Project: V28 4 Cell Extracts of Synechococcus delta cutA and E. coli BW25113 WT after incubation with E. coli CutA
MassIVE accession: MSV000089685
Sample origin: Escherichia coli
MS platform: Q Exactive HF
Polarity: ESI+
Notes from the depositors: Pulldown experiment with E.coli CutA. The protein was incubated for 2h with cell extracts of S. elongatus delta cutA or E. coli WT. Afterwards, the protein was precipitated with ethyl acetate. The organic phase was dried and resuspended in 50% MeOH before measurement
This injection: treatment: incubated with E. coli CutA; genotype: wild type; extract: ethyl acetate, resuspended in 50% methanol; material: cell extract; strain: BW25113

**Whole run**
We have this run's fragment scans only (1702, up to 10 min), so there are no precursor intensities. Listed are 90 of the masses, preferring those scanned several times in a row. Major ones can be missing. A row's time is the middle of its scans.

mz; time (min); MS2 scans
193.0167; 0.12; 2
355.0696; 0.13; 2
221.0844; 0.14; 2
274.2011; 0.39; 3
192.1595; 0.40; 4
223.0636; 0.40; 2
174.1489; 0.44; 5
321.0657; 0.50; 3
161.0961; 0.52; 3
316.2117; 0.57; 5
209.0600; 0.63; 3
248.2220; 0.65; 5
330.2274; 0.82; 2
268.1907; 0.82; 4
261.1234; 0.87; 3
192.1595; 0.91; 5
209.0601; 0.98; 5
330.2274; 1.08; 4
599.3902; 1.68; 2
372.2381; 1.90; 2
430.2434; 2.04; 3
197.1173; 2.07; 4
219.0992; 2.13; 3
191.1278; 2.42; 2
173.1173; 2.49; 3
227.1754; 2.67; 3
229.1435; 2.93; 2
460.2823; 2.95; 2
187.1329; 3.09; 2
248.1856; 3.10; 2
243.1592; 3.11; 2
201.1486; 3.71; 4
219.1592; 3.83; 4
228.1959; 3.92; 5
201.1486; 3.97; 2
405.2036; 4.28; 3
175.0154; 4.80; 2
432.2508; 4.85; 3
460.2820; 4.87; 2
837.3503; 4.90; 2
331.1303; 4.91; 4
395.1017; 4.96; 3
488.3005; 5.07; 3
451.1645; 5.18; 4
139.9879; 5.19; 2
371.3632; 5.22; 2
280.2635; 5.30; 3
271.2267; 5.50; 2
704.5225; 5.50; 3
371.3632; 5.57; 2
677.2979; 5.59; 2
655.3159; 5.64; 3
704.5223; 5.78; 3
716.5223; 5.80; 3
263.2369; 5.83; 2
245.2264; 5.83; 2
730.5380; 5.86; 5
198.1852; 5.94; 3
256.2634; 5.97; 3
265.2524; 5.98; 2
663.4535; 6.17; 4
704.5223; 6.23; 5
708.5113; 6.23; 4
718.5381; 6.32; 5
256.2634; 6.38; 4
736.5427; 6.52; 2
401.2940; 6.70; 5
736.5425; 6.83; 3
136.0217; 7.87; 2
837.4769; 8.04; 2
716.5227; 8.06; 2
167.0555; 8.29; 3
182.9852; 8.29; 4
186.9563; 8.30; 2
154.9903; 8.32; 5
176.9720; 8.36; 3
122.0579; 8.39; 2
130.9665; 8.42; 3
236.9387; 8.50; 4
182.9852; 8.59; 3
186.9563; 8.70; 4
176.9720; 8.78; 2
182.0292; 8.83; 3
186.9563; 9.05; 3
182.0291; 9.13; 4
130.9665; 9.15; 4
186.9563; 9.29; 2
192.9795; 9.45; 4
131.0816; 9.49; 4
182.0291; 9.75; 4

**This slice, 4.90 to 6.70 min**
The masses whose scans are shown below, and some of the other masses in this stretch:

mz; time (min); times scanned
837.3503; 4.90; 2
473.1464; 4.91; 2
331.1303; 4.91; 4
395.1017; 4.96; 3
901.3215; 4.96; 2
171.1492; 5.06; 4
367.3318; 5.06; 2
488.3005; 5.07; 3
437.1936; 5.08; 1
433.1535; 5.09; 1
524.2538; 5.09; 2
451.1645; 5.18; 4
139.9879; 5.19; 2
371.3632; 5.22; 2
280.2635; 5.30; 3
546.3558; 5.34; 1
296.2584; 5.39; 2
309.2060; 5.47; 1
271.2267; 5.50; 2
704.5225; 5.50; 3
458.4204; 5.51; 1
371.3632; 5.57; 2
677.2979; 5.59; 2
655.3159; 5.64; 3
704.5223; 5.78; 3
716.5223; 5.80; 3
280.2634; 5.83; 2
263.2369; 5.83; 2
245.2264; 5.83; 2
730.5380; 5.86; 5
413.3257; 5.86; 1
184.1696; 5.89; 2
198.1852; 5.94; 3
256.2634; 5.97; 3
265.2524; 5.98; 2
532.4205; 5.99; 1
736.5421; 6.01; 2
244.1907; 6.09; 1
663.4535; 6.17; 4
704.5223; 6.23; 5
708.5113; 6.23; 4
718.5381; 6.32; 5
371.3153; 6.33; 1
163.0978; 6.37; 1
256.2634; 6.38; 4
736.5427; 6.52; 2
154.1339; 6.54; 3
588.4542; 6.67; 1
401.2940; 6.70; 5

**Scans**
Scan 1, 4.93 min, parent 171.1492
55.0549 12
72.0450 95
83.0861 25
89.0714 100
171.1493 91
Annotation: Ion C9H19N2O+, likely [M+H]+ of C9H18N2O; structure open. (p = 0.91).
Fragment ions:
- 171.1493: C9H19N2O+ precursor
- 89.0714: C3H9N2O+ loss of C6H10
- 83.0861: C6H11+ loss of C3H8N2O
- 72.0450: C3H6NO+ loss of C6H13N
- 55.0549: C4H7+
Possible structures for C9H18N2O [M+H]+ (probability):
- 28% 3-Cyclohexyl-1,1-dimethylurea, CN(C)C(=O)NC1CCCCC1
- 72% not listed

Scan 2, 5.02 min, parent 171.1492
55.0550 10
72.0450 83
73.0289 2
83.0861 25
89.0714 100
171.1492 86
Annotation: Ion C9H19N2O+, likely [M+H]+ of C9H18N2O; structure open. (p = 0.91).
Fragment ions:
- 171.1492: C9H19N2O+ precursor
- 89.0714: C3H9N2O+ loss of C6H10
- 83.0861: C6H11+ loss of C3H8N2O
- 72.0450: C3H6NO+ loss of C6H13N
- 55.0550: C4H7+
Possible structures for C9H18N2O [M+H]+ (probability):
- 28% 3-Cyclohexyl-1,1-dimethylurea, CN(C)C(=O)NC1CCCCC1
- 72% not listed

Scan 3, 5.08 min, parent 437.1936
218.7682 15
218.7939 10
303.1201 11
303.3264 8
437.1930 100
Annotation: Ion formula probably C24H30NaO6+.

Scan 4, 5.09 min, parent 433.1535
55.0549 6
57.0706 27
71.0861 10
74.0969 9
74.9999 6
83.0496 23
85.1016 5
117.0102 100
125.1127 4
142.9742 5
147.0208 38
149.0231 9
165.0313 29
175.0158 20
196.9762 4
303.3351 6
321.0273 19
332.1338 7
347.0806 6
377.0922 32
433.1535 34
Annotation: Mass differences fit C4H8 to 377.0922. By mass alone: 83.0496 C5H7O+, 74.0969 C4H12N+, 71.0861 C5H11+. No formula scored well. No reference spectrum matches.

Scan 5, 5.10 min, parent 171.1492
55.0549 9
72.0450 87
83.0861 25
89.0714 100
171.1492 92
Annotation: Ion C9H19N2O+, likely [M+H]+ of C9H18N2O; structure open. (p = 0.91).
Fragment ions:
- 171.1492: C9H19N2O+ precursor
- 89.0714: C3H9N2O+ loss of C6H10
- 83.0861: C6H11+ loss of C3H8N2O
- 72.0450: C3H6NO+ loss of C6H13N
- 55.0549: C4H7+
Possible structures for C9H18N2O [M+H]+ (probability):
- 28% 3-Cyclohexyl-1,1-dimethylurea, CN(C)C(=O)NC1CCCCC1
- 72% not listed

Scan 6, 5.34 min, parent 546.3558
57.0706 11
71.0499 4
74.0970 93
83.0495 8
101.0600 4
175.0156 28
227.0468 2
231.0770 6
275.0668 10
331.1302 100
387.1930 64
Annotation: By mass alone: 83.0495 C5H7O+, 74.0970 C4H12N+. No formula scored well. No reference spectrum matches.

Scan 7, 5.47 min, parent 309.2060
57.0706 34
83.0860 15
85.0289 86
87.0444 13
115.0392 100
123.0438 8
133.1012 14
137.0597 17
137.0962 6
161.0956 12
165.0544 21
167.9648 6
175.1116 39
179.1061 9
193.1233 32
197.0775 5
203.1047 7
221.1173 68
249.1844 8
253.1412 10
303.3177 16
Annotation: Ion C18H29O4+, likely [M+H]+ of C18H28O4; structure open. (p = 0.83).
Fragment ions:
- 221.1173: C13H17O3+ loss of C5H12O
- 193.1233: C12H17O2+
- 179.1061: C11H15O2+
- 175.1116: C12H15O+
- 165.0544: C9H9O3+
- 161.0956: C11H13O+
- 137.0962: C9H13O+
- 137.0597: C8H9O2+
- 133.1012: C10H13+
- 123.0438: C7H7O2+
- 115.0392: C5H7O3+
- 87.0444: C4H7O2+
- 85.0289: C4H5O2+
- 83.0860: C6H11+
- 57.0706: C4H9+

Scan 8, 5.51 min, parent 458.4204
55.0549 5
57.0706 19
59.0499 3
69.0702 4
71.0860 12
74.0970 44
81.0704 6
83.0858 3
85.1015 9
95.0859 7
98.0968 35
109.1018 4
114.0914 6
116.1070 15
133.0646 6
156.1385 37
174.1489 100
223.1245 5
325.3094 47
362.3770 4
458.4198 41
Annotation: Ion C27H56NO4+, likely [M+H]+ of C27H55NO4; structure open. (p = 0.87).
Fragment ions:
- 458.4198: C27H56NO4+ precursor
- 174.1489: C9H20NO2+
- 156.1385: C9H18NO+
- 133.0646: C9H9O+
- 116.1070: C6H14NO+
- 114.0914: C6H12NO+
- 109.1018: C8H13+
- 98.0968: C6H12N+
- 95.0859: C7H11+
- 85.1015: C6H13+
- 81.0704: C6H9+
- 74.0970: C4H12N+
- 71.0860: C5H11+
- 57.0706: C4H9+
- 55.0549: C4H7+
Possible structures for C27H55NO4 [M+H]+ (probability):
- 10% CCCCCCCCCCCCCCCCCC(=O)OC(C)CN(CC(C)O)CC(C)O (in silico)
- 90% not listed

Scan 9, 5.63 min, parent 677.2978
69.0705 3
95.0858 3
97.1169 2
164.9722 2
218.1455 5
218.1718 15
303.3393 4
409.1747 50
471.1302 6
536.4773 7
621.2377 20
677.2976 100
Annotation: Mass differences fit C4H8 to 621.2377. By mass alone: 95.0858 C7H11+, 69.0705 C5H9+. No formula scored well. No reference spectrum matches.

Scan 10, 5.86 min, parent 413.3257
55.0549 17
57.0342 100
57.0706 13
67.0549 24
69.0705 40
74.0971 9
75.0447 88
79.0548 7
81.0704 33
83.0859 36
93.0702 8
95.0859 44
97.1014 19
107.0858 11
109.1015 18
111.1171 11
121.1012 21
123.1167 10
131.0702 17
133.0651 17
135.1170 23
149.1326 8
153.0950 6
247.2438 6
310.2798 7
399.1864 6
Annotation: Ion C24H45O5+, likely [M+H]+ of C24H44O5; structure open. (p = 0.71).
Fragment ions:
- 149.1326: C11H17+
- 135.1170: C10H15+
- 133.0651: C9H9O+
- 131.0702: C6H11O3+
- 123.1167: C9H15+
- 121.1012: C9H13+
- 111.1171: C8H15+
- 109.1015: C8H13+
- 107.0858: C8H11+
- 97.1014: C7H13+
- 95.0859: C7H11+
- 93.0702: C7H9+
- 83.0859: C6H11+
- 81.0704: C6H9+
- 79.0548: C6H7+
- 75.0447: C3H7O2+
- 69.0705: C5H9+
- 67.0549: C5H7+
- 57.0706: C4H9+
- 57.0342: C3H5O+
- 55.0549: C4H7+

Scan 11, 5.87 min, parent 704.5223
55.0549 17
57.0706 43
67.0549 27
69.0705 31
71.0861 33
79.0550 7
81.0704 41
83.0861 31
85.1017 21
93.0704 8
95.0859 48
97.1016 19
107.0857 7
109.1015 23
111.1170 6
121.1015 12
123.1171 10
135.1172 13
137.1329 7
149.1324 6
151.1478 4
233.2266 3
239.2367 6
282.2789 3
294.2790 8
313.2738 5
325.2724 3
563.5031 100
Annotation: Level 3: PE 33:1 | C38H74NO8P | [M+H]+.
Fragment ions:
- 313.2738: C19H37O3+
- 294.2790: C19H36NO+
- 239.2367: C16H31O+
- 149.1324: C11H17+
- 137.1329: C10H17+
- 135.1172: C10H15+
- 123.1171: C9H15+
- 121.1015: C9H13+
- 111.1170: C8H15+
- 109.1015: C8H13+
- 107.0857: C8H11+
- 97.1016: C7H13+
- 95.0859: C7H11+
- 93.0704: C7H9+
- 85.1017: C6H13+
- 83.0861: C6H11+
- 81.0704: C6H9+
- 79.0550: C6H7+
- 71.0861: C5H11+
- 69.0705: C5H9+
- 67.0549: C5H7+
- 57.0706: C4H9+
- 55.0549: C4H7+

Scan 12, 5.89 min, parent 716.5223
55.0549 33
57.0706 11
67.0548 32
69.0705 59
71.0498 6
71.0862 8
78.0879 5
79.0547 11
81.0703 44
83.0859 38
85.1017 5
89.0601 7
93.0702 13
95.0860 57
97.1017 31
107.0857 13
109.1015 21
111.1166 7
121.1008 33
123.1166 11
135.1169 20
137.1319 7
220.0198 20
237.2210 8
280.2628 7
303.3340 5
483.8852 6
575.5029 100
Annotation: phosphatidylethanolamine; PE 34:2; C39H74NO8P; [M+H]+.
Fragment ions:
- 237.2210: C16H29O+
- 137.1319: C10H17+
- 135.1169: C10H15+
- 123.1166: C9H15+
- 121.1008: C9H13+
- 111.1166: C8H15+
- 109.1015: C8H13+
- 107.0857: C8H11+
- 97.1017: C7H13+
- 95.0860: C7H11+
- 93.0702: C7H9+
- 85.1017: C6H13+
- 83.0859: C6H11+
- 81.0703: C6H9+
- 79.0547: C6H7+
- 71.0862: C5H11+
- 71.0498: C4H7O+
- 69.0705: C5H9+
- 67.0548: C5H7+
- 57.0706: C4H9+
- 55.0549: C4H7+

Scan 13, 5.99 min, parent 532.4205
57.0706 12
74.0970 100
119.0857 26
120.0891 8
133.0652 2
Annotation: Tentative formulas, best first: C29H58NO7+, score 0.76. Under C29H58NO7+: peaks explained: 119.0857 C9H11+, 57.0706 C4H9+. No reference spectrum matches.

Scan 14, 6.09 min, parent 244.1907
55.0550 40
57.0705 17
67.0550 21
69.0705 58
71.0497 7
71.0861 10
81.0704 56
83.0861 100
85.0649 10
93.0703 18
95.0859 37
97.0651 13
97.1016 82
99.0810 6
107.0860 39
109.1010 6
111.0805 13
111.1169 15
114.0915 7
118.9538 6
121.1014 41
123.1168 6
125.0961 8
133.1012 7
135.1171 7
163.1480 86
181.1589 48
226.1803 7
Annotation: The ion is C13H26NO3+. (p = 1.00). Likely class: Fatty Acyls.
Fragment ions:
- 226.1803: C13H24NO2+ loss of H2O
- 181.1589: C12H21O+ loss of CH5NO2
- 163.1480: C12H19+
- 135.1171: C10H15+
- 133.1012: C10H13+
- 125.0961: C8H13O+
- 123.1168: C9H15+
- 121.1014: C9H13+
- 114.0915: C6H12NO+
- 111.1169: C8H15+
- 111.0805: C7H11O+
- 109.1010: C8H13+
- 107.0860: C8H11+
- 99.0810: C6H11O+
- 97.1016: C7H13+
- 97.0651: C6H9O+
- 95.0859: C7H11+
- 93.0703: C7H9+
- 85.0649: C5H9O+
- 83.0861: C6H11+
- 81.0704: C6H9+
- 71.0861: C5H11+
- 71.0497: C4H7O+
- 69.0705: C5H9+
- 67.0550: C5H7+
- 57.0705: C4H9+
- 55.0550: C4H7+

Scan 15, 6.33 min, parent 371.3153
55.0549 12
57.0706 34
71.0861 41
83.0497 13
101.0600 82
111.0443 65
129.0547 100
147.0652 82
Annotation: Level 2: Di(2-ethylhexyl) adipate | C22H42O4 | [M+H]+ | CCCCC(CC)COC(=O)CCCCC(=O)OCC(CC)CCCC.
Fragment ions:
- 147.0652: C6H11O4+
- 129.0547: C6H9O3+
- 111.0443: C6H7O2+
- 101.0600: C5H9O2+
- 83.0497: C5H7O+
- 71.0861: C5H11+
- 57.0706: C4H9+ (piece *CCCC)
- 55.0549: C4H7+

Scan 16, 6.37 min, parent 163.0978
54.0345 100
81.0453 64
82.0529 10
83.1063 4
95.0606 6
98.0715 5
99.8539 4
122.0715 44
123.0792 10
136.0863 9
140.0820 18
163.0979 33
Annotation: The ion is C8H11N4+. (p = 1.00).
Fragment ions:
- 163.0979: C8H11N4+ precursor
- 136.0863: C7H10N3+ loss of HCN
- 122.0715: C6H8N3+ loss of C2H3N
- 98.0715: C4H8N3+ loss of C4H3N
- 95.0606: C5H7N2+ loss of C3H4N2
- 81.0453: C4H5N2+ loss of C4H6N2
- 54.0345: C3H4N+

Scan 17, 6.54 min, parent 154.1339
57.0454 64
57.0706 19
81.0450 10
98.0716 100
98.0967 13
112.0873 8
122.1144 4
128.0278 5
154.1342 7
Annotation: Ion C8H16N3+, likely [M+H]+ of C8H15N3; structure open. (p = 0.95).
Fragment ions:
- 154.1342: C8H16N3+ precursor
- 112.0873: C5H10N3+ loss of C3H6
- 98.0967: C6H12N+ loss of C2H4N2
- 98.0716: C4H8N3+ loss of C4H8
- 81.0450: C4H5N2+ loss of C4H11N
- 57.0706: C4H9+ loss of C4H7N3
- 57.0454: C2H5N2+ loss of C6H11N

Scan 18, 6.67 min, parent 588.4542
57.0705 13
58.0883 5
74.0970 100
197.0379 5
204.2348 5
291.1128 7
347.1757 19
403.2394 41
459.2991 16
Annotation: By mass alone: 74.0970 C4H12N+, 57.0705 C4H9+. No formula scored well. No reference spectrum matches.

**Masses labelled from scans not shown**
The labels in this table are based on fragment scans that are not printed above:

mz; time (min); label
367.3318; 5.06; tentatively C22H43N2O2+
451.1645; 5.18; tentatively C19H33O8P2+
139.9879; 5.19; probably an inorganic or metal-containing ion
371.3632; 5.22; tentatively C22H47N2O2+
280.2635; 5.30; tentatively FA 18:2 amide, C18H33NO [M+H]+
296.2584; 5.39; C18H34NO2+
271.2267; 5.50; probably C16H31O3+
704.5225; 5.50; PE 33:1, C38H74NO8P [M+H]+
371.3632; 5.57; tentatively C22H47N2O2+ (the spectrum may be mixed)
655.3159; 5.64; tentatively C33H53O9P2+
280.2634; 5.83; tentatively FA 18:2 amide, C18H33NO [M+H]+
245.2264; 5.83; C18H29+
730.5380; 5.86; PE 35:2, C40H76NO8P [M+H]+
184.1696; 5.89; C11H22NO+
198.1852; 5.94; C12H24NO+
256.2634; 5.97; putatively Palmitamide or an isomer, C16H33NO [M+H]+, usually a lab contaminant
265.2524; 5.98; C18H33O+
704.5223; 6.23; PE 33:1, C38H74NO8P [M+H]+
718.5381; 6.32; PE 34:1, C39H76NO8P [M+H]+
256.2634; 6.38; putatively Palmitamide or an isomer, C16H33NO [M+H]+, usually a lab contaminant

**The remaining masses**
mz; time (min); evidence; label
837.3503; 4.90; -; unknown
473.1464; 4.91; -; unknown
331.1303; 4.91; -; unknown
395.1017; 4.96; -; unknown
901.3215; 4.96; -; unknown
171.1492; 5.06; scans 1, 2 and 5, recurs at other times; probably C9H18N2O [M+H]+ (perhaps background, or a peak's tail)
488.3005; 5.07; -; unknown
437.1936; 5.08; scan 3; tentatively C24H30NaO6+
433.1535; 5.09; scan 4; unknown
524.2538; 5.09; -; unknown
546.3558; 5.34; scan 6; unknown
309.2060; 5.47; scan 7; probably C18H28O4 [M+H]+
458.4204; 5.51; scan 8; probably C27H55NO4 [M+H]+
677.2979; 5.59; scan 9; unknown
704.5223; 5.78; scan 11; PE 33:1, C38H74NO8P [M+H]+
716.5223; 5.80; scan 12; PE 34:2, C39H74NO8P [M+H]+
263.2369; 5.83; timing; probably [M+H-NH3]+ of the molecule that gives 280.2634 (tentatively FA 18:2 amide)
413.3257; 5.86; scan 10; probably C24H44O5 [M+H]+
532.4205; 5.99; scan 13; unknown
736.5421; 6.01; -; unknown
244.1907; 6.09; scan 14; C13H26NO3+
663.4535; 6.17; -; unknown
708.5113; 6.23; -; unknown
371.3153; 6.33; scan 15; putatively Di(2-ethylhexyl) adipate, C22H42O4 [M+H]+, usually a lab contaminant
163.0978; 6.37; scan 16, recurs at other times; C8H11N4+ (perhaps background, or a peak's tail)
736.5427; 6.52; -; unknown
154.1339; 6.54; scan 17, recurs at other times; probably C8H15N3 [M+H]+ (perhaps background, or a peak's tail)
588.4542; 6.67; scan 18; unknown
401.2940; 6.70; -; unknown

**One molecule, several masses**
- At 5.83 min, 2 masses probably come from one molecule, tentatively FA 18:2 amide (C18H33NO): 280.2634 [M+H]+ and 263.2369 [M+H-NH3]+.